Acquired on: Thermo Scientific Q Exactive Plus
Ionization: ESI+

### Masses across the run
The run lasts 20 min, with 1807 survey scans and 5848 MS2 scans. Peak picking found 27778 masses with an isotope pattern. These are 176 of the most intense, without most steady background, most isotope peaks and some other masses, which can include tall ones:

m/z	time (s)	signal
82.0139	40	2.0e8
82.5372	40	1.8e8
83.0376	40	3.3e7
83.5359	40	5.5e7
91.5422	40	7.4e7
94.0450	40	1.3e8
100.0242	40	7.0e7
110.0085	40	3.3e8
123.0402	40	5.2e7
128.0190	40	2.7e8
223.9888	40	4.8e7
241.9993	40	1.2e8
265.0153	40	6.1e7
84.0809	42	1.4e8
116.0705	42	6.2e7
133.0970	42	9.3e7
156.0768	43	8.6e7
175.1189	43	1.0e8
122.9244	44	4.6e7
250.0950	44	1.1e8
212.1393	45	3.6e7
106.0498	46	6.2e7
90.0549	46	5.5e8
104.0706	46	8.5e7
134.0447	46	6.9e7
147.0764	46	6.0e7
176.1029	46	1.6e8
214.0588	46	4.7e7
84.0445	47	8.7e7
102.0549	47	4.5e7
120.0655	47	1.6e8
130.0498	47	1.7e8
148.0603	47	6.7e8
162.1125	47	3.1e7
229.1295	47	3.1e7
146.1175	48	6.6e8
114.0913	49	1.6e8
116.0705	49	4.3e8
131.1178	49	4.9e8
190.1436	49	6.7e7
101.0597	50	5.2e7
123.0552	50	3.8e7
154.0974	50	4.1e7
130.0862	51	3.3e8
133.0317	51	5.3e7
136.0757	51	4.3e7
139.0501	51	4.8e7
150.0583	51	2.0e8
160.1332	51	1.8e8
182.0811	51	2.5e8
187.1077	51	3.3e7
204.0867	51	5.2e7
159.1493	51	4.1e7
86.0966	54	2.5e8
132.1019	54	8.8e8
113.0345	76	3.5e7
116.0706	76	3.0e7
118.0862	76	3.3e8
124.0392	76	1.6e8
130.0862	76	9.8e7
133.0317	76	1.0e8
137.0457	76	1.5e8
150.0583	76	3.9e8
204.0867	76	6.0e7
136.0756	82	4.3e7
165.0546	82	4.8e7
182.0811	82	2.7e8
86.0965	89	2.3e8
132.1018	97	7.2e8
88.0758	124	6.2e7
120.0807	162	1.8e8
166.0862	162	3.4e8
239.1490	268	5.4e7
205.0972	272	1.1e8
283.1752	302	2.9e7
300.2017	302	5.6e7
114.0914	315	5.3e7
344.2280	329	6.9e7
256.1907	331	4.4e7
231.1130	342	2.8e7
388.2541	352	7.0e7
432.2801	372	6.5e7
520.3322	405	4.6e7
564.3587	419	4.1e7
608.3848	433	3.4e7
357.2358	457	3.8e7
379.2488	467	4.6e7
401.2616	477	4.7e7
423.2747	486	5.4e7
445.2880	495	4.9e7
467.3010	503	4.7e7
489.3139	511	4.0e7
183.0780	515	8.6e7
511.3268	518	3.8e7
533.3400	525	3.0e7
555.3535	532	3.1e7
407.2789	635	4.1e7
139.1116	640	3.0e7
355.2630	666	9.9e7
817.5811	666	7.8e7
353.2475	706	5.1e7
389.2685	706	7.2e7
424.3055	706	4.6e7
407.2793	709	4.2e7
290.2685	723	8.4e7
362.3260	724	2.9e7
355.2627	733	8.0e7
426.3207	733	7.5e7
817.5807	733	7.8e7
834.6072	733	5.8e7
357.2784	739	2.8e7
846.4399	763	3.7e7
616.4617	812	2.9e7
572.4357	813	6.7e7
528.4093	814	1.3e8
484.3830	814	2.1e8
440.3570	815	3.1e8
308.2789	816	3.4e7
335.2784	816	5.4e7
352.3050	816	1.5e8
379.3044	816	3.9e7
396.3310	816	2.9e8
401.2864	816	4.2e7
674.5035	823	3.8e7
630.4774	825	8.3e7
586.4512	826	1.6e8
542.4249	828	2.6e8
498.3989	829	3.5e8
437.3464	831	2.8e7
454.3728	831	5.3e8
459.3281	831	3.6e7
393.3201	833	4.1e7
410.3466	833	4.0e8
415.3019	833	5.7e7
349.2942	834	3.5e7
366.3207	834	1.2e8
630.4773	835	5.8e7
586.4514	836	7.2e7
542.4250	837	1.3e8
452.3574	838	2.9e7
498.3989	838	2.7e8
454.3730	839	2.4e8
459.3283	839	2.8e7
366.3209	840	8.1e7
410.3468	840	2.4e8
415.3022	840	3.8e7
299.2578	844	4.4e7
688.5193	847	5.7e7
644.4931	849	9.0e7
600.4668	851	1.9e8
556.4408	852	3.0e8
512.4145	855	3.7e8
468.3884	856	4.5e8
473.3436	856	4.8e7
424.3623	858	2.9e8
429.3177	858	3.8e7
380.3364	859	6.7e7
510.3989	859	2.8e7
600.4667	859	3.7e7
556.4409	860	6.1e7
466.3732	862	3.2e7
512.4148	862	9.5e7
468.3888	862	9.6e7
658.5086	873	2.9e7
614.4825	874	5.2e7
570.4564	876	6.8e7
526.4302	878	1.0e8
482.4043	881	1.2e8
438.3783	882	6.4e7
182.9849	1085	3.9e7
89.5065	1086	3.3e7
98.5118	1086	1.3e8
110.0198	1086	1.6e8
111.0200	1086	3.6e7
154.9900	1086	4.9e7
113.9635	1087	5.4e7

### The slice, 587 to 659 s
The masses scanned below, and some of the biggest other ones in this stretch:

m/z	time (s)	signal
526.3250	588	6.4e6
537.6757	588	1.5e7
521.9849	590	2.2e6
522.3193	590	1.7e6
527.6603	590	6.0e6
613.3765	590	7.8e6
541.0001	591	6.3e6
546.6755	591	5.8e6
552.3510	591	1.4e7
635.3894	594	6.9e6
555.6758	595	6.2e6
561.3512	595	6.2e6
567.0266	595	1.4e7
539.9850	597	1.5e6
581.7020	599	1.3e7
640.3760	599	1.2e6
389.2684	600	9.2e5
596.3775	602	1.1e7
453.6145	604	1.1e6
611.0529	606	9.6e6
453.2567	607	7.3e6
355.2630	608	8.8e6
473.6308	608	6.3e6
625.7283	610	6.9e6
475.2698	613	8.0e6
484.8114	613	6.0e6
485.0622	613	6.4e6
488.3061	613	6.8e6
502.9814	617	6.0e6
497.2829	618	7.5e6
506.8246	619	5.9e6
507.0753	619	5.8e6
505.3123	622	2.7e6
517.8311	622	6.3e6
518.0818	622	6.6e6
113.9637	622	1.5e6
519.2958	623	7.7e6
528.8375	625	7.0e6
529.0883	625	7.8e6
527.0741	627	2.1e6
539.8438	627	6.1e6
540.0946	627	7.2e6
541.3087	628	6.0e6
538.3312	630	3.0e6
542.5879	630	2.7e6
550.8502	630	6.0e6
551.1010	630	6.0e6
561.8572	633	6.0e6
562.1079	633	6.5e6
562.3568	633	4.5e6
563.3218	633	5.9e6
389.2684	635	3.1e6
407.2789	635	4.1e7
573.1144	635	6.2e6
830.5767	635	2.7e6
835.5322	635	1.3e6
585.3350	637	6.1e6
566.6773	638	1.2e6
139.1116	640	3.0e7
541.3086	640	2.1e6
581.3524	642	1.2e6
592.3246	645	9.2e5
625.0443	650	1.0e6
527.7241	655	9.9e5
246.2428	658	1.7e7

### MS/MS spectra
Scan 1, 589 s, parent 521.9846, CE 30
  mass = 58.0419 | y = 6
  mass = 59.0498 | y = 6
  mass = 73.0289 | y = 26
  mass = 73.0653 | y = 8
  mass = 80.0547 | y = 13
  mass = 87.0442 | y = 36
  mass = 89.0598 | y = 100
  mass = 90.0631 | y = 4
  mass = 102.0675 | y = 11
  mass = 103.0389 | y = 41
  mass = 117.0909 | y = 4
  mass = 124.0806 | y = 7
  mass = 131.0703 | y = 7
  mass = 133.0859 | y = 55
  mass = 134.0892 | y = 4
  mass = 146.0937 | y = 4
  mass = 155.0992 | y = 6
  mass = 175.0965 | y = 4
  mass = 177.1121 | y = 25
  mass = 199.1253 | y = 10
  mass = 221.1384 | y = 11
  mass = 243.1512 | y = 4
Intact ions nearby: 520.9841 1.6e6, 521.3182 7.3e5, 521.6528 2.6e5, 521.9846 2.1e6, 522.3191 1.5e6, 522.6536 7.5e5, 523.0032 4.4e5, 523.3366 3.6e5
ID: By mass alone: 131.0703 C6H11O3+, 103.0389 C4H7O3+, 89.0598 C4H9O2+, 87.0442 C4H7O2+, 73.0653 C4H9O+, 73.0289 C3H5O2+, 59.0498 C3H7O+. Possible markers: 89.0598 (polyethylene glycol unit). Formula: undetermined. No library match. The spectrum may be mixed.

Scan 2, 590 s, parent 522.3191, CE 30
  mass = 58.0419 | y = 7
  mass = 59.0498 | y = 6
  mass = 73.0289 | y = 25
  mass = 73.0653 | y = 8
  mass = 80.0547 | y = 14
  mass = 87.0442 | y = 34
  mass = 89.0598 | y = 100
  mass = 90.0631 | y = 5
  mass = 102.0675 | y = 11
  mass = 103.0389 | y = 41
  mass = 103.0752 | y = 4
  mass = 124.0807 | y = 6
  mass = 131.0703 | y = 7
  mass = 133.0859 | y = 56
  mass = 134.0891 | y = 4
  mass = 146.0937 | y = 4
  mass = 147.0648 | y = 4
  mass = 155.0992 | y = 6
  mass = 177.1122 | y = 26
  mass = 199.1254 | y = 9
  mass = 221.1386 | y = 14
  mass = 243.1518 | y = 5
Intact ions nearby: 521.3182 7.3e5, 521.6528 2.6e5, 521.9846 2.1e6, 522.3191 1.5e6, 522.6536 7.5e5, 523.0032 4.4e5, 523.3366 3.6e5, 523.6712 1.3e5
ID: Best ion formula, uncertain: C25H49NO8P+. This spectrum alone may not be enough to confirm it. Confidence 0.71. The spectrum may be mixed.
Peak formulas, by exact mass:
  59.0498 C3H7O+
  73.0289 C3H5O2+
  73.0653 C4H9O+
  87.0442 C4H7O2+
  89.0598 C4H9O2+
  103.0389 C4H7O3+
  131.0703 C6H11O3+
  177.1122 C8H17O4+
  221.1386 C10H21O5+

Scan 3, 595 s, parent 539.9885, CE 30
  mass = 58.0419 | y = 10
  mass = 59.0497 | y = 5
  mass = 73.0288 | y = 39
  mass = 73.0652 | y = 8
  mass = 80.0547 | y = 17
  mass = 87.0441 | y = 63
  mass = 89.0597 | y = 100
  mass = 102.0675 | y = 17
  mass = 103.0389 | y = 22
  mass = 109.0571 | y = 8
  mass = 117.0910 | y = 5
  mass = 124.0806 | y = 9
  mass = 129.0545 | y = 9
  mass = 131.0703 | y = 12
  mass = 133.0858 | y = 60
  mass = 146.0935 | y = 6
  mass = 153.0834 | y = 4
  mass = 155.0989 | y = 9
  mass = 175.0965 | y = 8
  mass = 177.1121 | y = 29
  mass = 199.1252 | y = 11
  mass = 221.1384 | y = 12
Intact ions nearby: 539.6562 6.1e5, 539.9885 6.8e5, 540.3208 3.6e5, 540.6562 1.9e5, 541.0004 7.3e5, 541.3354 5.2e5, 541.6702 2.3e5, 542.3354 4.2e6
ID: By mass alone: 131.0703 C6H11O3+, 129.0545 C6H9O3+, 103.0389 C4H7O3+, 89.0597 C4H9O2+, 87.0441 C4H7O2+, 73.0652 C4H9O+, 73.0288 C3H5O2+, 59.0497 C3H7O+. Possible markers: 89.0597 (polyethylene glycol unit). Formula: undetermined. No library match. The spectrum may be mixed.

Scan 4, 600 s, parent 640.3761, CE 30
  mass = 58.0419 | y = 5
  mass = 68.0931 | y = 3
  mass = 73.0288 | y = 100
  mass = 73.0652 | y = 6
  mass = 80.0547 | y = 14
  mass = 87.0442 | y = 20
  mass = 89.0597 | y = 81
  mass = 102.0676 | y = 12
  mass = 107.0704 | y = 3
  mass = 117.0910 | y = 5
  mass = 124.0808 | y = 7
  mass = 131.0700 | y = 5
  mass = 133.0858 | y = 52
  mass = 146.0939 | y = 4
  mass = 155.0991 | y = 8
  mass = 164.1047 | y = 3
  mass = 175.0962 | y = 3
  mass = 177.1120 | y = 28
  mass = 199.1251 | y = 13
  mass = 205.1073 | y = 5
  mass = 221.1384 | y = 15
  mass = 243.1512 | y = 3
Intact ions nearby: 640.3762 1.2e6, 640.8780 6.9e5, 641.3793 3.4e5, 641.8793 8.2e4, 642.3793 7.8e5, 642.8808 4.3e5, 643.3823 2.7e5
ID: By mass alone: 117.0910 C6H13O2+, 89.0597 C4H9O2+, 87.0442 C4H7O2+, 73.0652 C4H9O+, 73.0288 C3H5O2+. Possible markers: 89.0597 (polyethylene glycol unit). Formula: undetermined. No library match.

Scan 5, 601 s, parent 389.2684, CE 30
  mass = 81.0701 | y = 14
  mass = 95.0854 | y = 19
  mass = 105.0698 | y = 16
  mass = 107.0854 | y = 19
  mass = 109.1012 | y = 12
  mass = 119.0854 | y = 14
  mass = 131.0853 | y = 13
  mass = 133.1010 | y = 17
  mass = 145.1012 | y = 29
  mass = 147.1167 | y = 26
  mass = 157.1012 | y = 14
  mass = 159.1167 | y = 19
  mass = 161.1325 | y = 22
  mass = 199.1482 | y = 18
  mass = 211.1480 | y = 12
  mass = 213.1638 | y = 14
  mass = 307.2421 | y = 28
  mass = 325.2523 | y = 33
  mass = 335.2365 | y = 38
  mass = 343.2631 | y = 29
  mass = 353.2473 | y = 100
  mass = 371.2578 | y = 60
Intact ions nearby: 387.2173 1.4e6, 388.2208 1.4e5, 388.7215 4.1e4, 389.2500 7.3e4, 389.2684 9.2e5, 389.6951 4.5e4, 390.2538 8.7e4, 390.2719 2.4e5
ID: Composition C24H37O4+; not identified further. A better scan would help confirm this. Confidence 0.98.
Peak formulas, by exact mass:
  81.0701 C6H9+
  95.0854 C7H11+
  105.0698 C8H9+
  107.0854 C8H11+
  109.1012 C8H13+
  119.0854 C9H11+
  131.0853 C10H11+
  145.1012 C11H13+
  147.1167 C11H15+
  157.1012 C12H13+
  159.1167 C12H15+
  161.1325 C12H17+
  199.1482 C15H19+
  211.1480 C16H19+
  213.1638 C16H21+
  307.2421 C23H31+
  325.2523 C23H33O+
  335.2365 C24H31O+
  343.2631 C23H35O2+
  353.2473 C24H33O2+
  371.2578 C24H35O3+

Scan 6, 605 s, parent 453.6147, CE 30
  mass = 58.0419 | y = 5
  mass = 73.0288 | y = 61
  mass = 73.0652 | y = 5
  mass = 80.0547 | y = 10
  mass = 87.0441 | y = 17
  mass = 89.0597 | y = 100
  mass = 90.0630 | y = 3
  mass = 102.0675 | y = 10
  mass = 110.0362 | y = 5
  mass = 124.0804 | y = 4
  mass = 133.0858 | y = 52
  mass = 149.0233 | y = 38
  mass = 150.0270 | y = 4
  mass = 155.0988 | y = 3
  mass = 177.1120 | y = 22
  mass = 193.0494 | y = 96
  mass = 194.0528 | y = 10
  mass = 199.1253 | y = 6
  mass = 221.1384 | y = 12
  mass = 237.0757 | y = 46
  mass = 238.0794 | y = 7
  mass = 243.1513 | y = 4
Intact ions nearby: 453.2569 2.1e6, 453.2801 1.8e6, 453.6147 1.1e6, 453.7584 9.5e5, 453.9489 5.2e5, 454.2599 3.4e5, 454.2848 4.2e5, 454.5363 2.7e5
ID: By mass alone: 89.0597 C4H9O2+, 87.0441 C4H7O2+, 73.0288 C3H5O2+. Possible markers: 89.0597 (polyethylene glycol unit). Formula: undetermined. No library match. The spectrum may be mixed.

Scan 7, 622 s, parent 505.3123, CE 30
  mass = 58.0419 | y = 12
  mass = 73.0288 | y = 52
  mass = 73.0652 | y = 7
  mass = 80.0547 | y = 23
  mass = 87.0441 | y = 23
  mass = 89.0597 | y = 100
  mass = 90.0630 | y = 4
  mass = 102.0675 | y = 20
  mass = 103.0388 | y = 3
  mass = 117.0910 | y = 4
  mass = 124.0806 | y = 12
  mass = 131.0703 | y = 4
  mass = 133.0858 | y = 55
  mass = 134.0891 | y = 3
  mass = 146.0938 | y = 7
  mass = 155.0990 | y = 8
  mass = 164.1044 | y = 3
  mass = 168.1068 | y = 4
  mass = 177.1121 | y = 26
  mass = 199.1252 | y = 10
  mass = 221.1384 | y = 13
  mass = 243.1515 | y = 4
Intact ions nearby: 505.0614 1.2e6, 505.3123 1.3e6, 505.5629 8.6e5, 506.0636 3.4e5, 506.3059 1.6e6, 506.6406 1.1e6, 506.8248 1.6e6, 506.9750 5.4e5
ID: By mass alone: 89.0597 C4H9O2+, 87.0441 C4H7O2+, 73.0652 C4H9O+, 73.0288 C3H5O2+. Possible markers: 89.0597 (polyethylene glycol unit). Formula: undetermined. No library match. The spectrum may be mixed.

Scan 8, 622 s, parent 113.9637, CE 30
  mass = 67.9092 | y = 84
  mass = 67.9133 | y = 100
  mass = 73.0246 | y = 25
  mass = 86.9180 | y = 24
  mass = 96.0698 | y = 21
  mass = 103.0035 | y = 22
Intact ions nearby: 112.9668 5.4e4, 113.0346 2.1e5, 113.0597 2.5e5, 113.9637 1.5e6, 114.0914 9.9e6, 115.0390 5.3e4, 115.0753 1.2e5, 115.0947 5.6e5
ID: Likely inorganic or metal-containing ion. Confidence 0.65. The spectrum may be mixed.

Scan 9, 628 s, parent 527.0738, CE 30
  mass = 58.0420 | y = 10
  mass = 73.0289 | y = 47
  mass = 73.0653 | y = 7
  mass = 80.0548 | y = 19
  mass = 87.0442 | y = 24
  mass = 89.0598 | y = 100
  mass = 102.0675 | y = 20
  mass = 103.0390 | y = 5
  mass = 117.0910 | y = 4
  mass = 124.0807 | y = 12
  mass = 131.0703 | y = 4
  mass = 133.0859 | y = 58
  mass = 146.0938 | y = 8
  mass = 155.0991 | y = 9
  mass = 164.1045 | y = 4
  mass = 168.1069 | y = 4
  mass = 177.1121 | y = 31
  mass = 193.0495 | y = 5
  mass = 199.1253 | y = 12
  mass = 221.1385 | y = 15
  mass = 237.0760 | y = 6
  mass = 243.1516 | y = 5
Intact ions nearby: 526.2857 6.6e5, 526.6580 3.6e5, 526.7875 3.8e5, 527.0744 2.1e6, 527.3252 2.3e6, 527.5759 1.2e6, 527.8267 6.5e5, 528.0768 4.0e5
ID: By mass alone: 89.0598 C4H9O2+, 87.0442 C4H7O2+, 73.0653 C4H9O+, 73.0289 C3H5O2+. Possible markers: 89.0598 (polyethylene glycol unit). Formula: undetermined. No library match. The spectrum may be mixed.

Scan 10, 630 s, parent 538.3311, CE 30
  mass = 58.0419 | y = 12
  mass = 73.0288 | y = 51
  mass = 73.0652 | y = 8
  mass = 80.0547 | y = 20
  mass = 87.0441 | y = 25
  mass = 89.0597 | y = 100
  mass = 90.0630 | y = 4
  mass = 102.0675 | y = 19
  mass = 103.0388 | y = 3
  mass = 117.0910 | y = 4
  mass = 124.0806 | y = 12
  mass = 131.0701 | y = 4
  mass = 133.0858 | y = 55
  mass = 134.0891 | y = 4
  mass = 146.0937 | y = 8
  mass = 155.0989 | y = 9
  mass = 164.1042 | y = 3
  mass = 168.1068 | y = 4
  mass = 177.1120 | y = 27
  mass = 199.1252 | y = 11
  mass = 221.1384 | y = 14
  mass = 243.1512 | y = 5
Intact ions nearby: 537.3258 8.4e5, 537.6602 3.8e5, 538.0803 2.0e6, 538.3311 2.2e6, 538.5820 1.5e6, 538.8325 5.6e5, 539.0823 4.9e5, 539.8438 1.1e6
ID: By mass alone: 89.0597 C4H9O2+, 87.0441 C4H7O2+, 73.0652 C4H9O+, 73.0288 C3H5O2+. Possible markers: 89.0597 (polyethylene glycol unit). Formula: undetermined. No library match. The spectrum may be mixed.

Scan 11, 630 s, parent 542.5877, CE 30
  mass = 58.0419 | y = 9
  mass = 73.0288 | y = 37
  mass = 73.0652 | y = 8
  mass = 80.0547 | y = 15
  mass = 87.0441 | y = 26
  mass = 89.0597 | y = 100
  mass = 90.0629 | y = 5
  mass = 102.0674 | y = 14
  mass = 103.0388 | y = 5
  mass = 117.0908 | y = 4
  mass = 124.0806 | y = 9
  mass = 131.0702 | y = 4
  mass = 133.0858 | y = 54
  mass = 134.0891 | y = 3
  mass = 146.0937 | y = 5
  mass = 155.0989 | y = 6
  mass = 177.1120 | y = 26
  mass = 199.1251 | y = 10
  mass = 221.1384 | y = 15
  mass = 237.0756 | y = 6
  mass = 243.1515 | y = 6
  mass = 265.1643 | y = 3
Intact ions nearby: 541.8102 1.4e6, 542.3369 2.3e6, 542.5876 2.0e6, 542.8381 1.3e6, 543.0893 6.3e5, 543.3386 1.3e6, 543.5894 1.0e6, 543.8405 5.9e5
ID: By mass alone: 103.0388 C4H7O3+, 89.0597 C4H9O2+, 87.0441 C4H7O2+, 73.0652 C4H9O+, 73.0288 C3H5O2+. Possible markers: 89.0597 (polyethylene glycol unit). Formula: undetermined. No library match. The spectrum may be mixed.

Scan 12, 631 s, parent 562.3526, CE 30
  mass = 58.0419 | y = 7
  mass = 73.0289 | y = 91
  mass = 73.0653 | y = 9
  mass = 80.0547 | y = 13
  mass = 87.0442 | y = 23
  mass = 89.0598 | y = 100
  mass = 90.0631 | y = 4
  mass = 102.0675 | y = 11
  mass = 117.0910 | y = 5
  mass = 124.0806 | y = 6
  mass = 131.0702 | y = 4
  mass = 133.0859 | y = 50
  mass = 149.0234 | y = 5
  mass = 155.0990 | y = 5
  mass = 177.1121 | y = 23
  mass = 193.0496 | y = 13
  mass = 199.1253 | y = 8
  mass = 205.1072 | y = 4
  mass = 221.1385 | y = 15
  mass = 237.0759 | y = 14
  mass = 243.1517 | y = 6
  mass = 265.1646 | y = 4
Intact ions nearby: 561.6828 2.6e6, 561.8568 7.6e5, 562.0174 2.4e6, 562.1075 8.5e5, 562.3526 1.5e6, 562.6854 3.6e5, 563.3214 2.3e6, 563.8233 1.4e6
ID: By mass alone: 89.0598 C4H9O2+, 87.0442 C4H7O2+, 73.0653 C4H9O+, 73.0289 C3H5O2+. Possible markers: 89.0598 (polyethylene glycol unit). Formula: undetermined. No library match. The spectrum may be mixed.

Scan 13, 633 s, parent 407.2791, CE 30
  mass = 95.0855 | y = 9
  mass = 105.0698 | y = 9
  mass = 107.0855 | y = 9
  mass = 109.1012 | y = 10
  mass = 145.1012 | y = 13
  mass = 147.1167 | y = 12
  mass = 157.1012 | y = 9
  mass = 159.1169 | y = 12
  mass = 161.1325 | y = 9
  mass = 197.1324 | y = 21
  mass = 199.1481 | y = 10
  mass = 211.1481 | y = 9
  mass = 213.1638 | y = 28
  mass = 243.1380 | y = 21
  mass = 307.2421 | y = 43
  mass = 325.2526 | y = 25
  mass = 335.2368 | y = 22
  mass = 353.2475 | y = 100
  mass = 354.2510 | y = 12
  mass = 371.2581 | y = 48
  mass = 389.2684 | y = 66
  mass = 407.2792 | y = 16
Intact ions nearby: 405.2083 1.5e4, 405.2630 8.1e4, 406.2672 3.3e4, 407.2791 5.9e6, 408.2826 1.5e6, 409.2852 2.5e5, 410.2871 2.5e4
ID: Neutral formula C24H38O5 ([M+H]+); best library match 3-alpha-7-beta-12-keto, SMILES C12CC(=O)C3(C)C(C(C)CCC(=O)O)CCC3C1C(O)CC1CC(O)CCC12C.
Peak formulas, by exact mass:
  95.0855 C7H11+
  105.0698 C8H9+
  107.0855 C8H11+
  109.1012 C8H13+
  145.1012 C11H13+
  147.1167 C11H15+
  157.1012 C12H13+
  159.1169 C12H15+
  161.1325 C12H17+
  197.1324 C15H17+
  199.1481 C15H19+
  211.1481 C16H19+
  213.1638 C16H21+
  307.2421 C23H31+
  325.2526 C23H33O+
  335.2368 C24H31O+
  353.2475 C24H33O2+
  371.2581 C24H35O3+
  389.2684 C24H37O4+
  407.2792 C24H39O5+ (precursor)

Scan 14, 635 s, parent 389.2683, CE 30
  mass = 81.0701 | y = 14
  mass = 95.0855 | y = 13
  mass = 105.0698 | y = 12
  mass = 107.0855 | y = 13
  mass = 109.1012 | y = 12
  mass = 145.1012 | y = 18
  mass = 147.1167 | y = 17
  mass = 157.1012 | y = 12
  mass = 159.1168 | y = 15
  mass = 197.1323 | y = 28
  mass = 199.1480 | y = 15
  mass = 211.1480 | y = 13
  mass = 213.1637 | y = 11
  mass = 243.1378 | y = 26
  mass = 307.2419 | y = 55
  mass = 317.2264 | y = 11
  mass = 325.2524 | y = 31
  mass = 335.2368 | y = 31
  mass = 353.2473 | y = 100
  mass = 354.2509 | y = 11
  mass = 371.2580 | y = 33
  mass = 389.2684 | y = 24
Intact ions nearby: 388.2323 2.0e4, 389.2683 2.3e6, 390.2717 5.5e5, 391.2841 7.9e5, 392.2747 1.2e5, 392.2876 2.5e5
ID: Elutes with scan 13, and together they fit one molecule, C24H38O5, as [M+H]+ there and [M+H-H2O]+ here. So this ion is probably C24H37O4+.
Peak formulas, by exact mass:
  81.0701 C6H9+
  95.0855 C7H11+
  105.0698 C8H9+
  107.0855 C8H11+
  109.1012 C8H13+
  145.1012 C11H13+
  147.1167 C11H15+
  157.1012 C12H13+
  159.1168 C12H15+
  197.1323 C15H17+
  199.1480 C15H19+
  211.1480 C16H19+
  213.1637 C16H21+
  243.1378 C16H19O2+
  307.2419 C23H31+
  317.2264 C24H29+
  325.2524 C23H33O+
  335.2368 C24H31O+
  353.2473 C24H33O2+
  371.2580 C24H35O3+
  389.2684 C24H37O4+ (precursor)

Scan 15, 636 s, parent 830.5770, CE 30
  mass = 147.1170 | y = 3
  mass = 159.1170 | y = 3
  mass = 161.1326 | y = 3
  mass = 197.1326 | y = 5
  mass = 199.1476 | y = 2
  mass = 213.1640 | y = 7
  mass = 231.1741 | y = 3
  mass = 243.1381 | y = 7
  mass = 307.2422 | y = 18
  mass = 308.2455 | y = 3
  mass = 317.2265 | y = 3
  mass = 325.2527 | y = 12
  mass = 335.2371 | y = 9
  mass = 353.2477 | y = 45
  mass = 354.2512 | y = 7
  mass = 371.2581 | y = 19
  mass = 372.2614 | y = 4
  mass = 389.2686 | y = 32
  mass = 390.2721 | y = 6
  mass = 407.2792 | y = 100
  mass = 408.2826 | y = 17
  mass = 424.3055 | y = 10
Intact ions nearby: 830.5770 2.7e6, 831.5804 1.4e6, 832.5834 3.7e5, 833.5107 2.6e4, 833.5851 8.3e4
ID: Elutes with scan 13, and together they fit one molecule, C24H38O5, as [M+H]+ there and [2M+NH4]+ here. Tentatively 3-alpha-7-beta-12-keto, CC(CCC(=O)O)C1CCC2C3C(O)CC4CC(O)CCC4(C)C3CC(=O)C12C (C24H38O5, [2M+NH4]+). This ion alone may not settle the call. Confidence 0.53.
Peak formulas, by exact mass:
  197.1326 C15H17+
  213.1640 C16H21+
  243.1381 C16H19O2+
  307.2422 C23H31+
  325.2527 C23H33O+
  335.2371 C24H31O+
  353.2477 C24H33O2+
  371.2581 C24H35O3+
  389.2686 C24H37O4+
  407.2792 C24H39O5+
  424.3055 C24H42NO5+

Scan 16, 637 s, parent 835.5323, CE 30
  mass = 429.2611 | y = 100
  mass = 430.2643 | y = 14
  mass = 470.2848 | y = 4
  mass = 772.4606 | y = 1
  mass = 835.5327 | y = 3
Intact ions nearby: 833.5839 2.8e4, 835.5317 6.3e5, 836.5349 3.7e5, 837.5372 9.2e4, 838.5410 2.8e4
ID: Appears at about the same time as scan 13, and together they fit one molecule, C24H38O5, as [M+H]+ there and [2M+Na]+ here. So this ion is probably C48H76NaO10+.
Peak formulas, by exact mass:
  429.2611 C24H38NaO5+
  835.5327 C48H76NaO10+ (precursor)

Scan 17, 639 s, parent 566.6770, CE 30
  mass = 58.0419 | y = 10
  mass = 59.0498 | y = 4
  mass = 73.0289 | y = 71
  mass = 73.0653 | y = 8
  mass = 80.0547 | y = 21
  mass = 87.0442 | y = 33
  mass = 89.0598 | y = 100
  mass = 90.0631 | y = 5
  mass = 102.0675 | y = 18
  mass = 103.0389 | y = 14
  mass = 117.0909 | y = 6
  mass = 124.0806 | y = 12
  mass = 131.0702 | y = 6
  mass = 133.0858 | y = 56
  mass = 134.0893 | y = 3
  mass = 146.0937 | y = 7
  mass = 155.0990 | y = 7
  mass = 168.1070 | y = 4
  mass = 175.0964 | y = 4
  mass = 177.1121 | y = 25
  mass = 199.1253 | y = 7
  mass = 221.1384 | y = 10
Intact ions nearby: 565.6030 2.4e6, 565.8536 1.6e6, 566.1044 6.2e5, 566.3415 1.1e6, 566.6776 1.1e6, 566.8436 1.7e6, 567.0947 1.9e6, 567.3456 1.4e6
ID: By mass alone: 131.0702 C6H11O3+, 117.0909 C6H13O2+, 103.0389 C4H7O3+, 89.0598 C4H9O2+, 87.0442 C4H7O2+, 73.0653 C4H9O+, 73.0289 C3H5O2+. Possible markers: 89.0598 (polyethylene glycol unit). Formula: undetermined. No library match. The spectrum may be mixed.

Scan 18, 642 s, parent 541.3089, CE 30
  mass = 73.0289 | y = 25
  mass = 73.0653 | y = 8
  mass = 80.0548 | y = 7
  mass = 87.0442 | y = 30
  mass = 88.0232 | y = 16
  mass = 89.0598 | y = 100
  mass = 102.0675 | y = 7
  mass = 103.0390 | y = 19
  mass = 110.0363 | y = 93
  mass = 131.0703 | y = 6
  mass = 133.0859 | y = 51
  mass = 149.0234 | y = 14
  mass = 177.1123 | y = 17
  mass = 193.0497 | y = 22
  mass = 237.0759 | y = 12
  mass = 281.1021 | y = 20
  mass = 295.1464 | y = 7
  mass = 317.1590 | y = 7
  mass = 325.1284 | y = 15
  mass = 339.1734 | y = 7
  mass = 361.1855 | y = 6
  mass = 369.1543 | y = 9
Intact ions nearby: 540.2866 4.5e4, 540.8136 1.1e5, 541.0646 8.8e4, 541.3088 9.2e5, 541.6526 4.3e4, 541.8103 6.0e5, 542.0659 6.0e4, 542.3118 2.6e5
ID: By mass alone: 131.0703 C6H11O3+, 103.0390 C4H7O3+, 89.0598 C4H9O2+, 87.0442 C4H7O2+, 73.0653 C4H9O+, 73.0289 C3H5O2+. Possible markers: 89.0598 (polyethylene glycol unit). Formula: undetermined. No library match. The spectrum may be mixed.

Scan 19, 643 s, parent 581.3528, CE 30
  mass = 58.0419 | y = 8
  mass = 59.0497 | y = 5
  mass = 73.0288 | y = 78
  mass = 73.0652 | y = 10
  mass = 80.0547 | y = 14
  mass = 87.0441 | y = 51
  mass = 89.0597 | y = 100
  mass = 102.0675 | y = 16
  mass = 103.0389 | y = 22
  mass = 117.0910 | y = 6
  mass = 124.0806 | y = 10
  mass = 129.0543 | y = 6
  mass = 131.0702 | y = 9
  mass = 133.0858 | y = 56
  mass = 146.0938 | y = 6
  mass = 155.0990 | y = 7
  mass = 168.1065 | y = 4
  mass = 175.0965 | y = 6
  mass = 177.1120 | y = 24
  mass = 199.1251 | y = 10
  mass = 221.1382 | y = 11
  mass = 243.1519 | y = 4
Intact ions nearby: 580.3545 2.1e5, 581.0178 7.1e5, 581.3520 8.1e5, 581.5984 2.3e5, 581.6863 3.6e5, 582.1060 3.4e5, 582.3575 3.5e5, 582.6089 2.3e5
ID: Tentative formulas, best first: C28H53O12+, score 0.75. Top candidate: [M+H]+ of C28H52O12. Assuming C28H53O12+: peaks explained: 221.1382 C10H21O5+, 177.1120 C8H17O4+, 175.0965 C8H15O4+, 131.0702 C6H11O3+, 129.0543 C6H9O3+, 117.0910 C6H13O2+, 103.0389 C4H7O3+, 89.0597 C4H9O2+, 87.0441 C4H7O2+, 73.0652 C4H9O+, 73.0288 C3H5O2+, 59.0497 C3H7O+. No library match. The spectrum may be mixed.

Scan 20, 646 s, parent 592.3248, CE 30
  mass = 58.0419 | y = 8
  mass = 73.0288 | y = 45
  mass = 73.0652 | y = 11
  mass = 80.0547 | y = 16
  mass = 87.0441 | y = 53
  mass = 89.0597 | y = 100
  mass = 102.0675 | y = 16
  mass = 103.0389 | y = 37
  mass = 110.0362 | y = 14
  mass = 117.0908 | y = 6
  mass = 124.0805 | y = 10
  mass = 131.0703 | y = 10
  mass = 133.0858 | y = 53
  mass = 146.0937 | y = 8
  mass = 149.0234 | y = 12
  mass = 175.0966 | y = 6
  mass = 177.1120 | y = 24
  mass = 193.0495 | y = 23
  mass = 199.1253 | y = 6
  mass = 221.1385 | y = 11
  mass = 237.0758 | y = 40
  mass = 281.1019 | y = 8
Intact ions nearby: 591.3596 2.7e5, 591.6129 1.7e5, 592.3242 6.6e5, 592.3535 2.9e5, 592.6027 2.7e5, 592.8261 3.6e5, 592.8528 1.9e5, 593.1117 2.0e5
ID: Tentative formulas, best first: C28H51NO10P+, score 0.73; C33H47NNaO7+, score 0.15. Assuming C28H51NO10P+: assigned product ions: 281.1019 C14H17O6+, 237.0758 C12H13O5+, 221.1385 C10H21O5+, 193.0495 C10H9O4+, 177.1120 C8H17O4+, 175.0966 C8H15O4+, 149.0234 C8H5O3+, 131.0703 C6H11O3+, 117.0908 C6H13O2+, 103.0389 C4H7O3+, 89.0597 C4H9O2+, 87.0441 C4H7O2+, 73.0652 C4H9O+, 73.0288 C3H5O2+. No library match. The spectrum may be mixed.

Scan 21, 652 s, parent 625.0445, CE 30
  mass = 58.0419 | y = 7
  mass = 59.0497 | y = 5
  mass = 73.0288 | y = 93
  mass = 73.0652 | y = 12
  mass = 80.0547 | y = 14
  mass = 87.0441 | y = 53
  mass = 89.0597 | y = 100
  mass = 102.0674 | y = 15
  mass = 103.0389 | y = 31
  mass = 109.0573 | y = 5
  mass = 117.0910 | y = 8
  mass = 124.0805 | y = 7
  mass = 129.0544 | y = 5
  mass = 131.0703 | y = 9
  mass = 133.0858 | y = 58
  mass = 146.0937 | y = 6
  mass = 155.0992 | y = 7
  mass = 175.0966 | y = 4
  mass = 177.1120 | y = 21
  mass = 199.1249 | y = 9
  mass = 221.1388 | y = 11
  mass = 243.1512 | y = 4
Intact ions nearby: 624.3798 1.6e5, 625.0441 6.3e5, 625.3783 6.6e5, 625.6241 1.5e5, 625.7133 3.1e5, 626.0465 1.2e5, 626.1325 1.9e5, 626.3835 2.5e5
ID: By mass alone: 131.0703 C6H11O3+, 117.0910 C6H13O2+, 103.0389 C4H7O3+, 89.0597 C4H9O2+, 87.0441 C4H7O2+, 73.0652 C4H9O+, 73.0288 C3H5O2+, 59.0497 C3H7O+. Possible markers: 89.0597 (polyethylene glycol unit). Formula: undetermined. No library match. The spectrum may be mixed.

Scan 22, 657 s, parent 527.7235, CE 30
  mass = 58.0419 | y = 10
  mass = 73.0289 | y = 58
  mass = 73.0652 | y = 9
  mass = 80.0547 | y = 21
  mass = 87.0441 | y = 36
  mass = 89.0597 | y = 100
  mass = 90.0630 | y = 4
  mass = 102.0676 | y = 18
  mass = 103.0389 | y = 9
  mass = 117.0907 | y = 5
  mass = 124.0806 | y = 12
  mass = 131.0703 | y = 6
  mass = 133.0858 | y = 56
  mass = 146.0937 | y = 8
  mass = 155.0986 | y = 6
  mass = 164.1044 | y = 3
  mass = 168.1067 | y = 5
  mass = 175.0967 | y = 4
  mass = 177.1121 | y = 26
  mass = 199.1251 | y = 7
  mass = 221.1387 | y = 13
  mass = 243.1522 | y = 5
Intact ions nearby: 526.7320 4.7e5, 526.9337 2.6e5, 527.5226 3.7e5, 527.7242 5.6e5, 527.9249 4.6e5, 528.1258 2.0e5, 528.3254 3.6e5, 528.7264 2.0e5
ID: By mass alone: 131.0703 C6H11O3+, 103.0389 C4H7O3+, 89.0597 C4H9O2+, 87.0441 C4H7O2+, 73.0652 C4H9O+, 73.0289 C3H5O2+. Possible markers: 89.0597 (polyethylene glycol unit). Formula: undetermined. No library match. The spectrum may be mixed.

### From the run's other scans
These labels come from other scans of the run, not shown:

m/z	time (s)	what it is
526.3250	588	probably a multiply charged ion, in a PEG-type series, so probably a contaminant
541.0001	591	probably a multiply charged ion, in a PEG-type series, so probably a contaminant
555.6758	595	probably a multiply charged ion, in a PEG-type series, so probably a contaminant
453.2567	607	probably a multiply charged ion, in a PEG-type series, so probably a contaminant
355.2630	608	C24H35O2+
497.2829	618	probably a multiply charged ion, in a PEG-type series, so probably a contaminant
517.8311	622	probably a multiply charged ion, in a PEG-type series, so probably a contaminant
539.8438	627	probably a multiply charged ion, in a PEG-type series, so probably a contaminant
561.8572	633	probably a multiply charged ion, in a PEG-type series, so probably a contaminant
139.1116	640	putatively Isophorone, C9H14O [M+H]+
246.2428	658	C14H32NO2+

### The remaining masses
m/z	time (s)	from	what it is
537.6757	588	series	likely an ethoxylated polymer, one of a series 44.026 Da apart in neutral mass
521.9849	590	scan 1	no label
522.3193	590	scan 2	tentatively C25H49NO8P+ (the spectrum may be mixed)
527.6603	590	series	likely an ethoxylated polymer, one of a series 44.026 Da apart in neutral mass
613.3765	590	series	likely an ethoxylated polymer, one of a series 44.026 Da apart in neutral mass
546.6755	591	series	likely an ethoxylated polymer, one of a series 44.026 Da apart in neutral mass
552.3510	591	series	likely an ethoxylated polymer, one of a series 44.026 Da apart in neutral mass
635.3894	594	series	likely an ethoxylated polymer, one of a series 44.026 Da apart in neutral mass
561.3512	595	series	likely an ethoxylated polymer, one of a series 44.026 Da apart in neutral mass
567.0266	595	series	likely an ethoxylated polymer, one of a series 44.026 Da apart in neutral mass
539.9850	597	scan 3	no label
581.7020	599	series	likely an ethoxylated polymer, one of a series 44.026 Da apart in neutral mass
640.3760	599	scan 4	no label
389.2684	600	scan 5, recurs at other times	probably C24H37O4+ (perhaps background, or a peak's tail)
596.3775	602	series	likely an ethoxylated polymer, one of a series 44.026 Da apart in neutral mass
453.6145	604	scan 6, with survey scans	probably an isotope peak of 453.2800
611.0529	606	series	likely an ethoxylated polymer, one of a series 44.026 Da apart in neutral mass
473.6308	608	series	likely an ethoxylated polymer, one of a series 44.026 Da apart in neutral mass
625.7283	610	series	likely an ethoxylated polymer, one of a series 44.026 Da apart in neutral mass
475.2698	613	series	likely an ethoxylated polymer, one of a series 44.026 Da apart in neutral mass
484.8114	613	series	likely an ethoxylated polymer, one of a series 44.026 Da apart in neutral mass
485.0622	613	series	likely an ethoxylated polymer, one of a series 44.026 Da apart in neutral mass
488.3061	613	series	likely an ethoxylated polymer, one of a series 44.026 Da apart in neutral mass
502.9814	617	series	likely an ethoxylated polymer, one of a series 44.026 Da apart in neutral mass
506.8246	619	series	likely an ethoxylated polymer, one of a series 44.026 Da apart in neutral mass
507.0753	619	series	likely an ethoxylated polymer, one of a series 44.026 Da apart in neutral mass
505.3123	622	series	likely an ethoxylated polymer, one of a series 44.026 Da apart in neutral mass
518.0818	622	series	likely an ethoxylated polymer, one of a series 44.026 Da apart in neutral mass
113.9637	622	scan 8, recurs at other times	probably an inorganic or metal-containing ion (perhaps background, or a peak's tail)
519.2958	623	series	likely an ethoxylated polymer, one of a series 44.026 Da apart in neutral mass
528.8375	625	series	likely an ethoxylated polymer, one of a series 44.026 Da apart in neutral mass
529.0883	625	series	likely an ethoxylated polymer, one of a series 44.026 Da apart in neutral mass
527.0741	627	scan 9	no label
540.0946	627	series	likely an ethoxylated polymer, one of a series 44.026 Da apart in neutral mass
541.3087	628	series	likely an ethoxylated polymer, one of a series 44.026 Da apart in neutral mass
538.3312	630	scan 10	no label
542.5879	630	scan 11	no label
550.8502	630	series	likely an ethoxylated polymer, one of a series 44.026 Da apart in neutral mass
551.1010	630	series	likely an ethoxylated polymer, one of a series 44.026 Da apart in neutral mass
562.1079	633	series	likely an ethoxylated polymer, one of a series 44.026 Da apart in neutral mass
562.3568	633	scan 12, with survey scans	probably an isotope peak of 561.8572
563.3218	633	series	likely an ethoxylated polymer, one of a series 44.026 Da apart in neutral mass
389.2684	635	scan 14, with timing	probably [M+H-H2O]+ of the molecule that gives 407.2789 (putatively 3-alpha-7-beta-12-keto)
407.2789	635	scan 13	putatively 3-alpha-7-beta-12-keto, C24H38O5 [M+H]+
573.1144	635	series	likely an ethoxylated polymer, one of a series 44.026 Da apart in neutral mass
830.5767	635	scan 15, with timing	probably [2M+NH4]+ of the molecule that gives 407.2789 (putatively 3-alpha-7-beta-12-keto)
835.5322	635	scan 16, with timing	probably [2M+Na]+ of the molecule that gives 407.2789 (putatively 3-alpha-7-beta-12-keto)
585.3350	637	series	likely an ethoxylated polymer, one of a series 44.026 Da apart in neutral mass
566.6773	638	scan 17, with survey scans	probably an isotope peak of 566.3415
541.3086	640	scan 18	no label
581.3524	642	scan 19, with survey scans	probably an isotope peak of 581.0182
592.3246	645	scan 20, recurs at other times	no label (perhaps background, or a peak's tail)
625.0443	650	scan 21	no label
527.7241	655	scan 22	no label

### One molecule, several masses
- At 635 s, 4 masses probably come from one molecule, putatively 3-alpha-7-beta-12-keto (C24H38O5): 407.2789 [M+H]+, 389.2684 [M+H-H2O]+, 835.5322 [2M+Na]+ and 830.5767 [2M+NH4]+.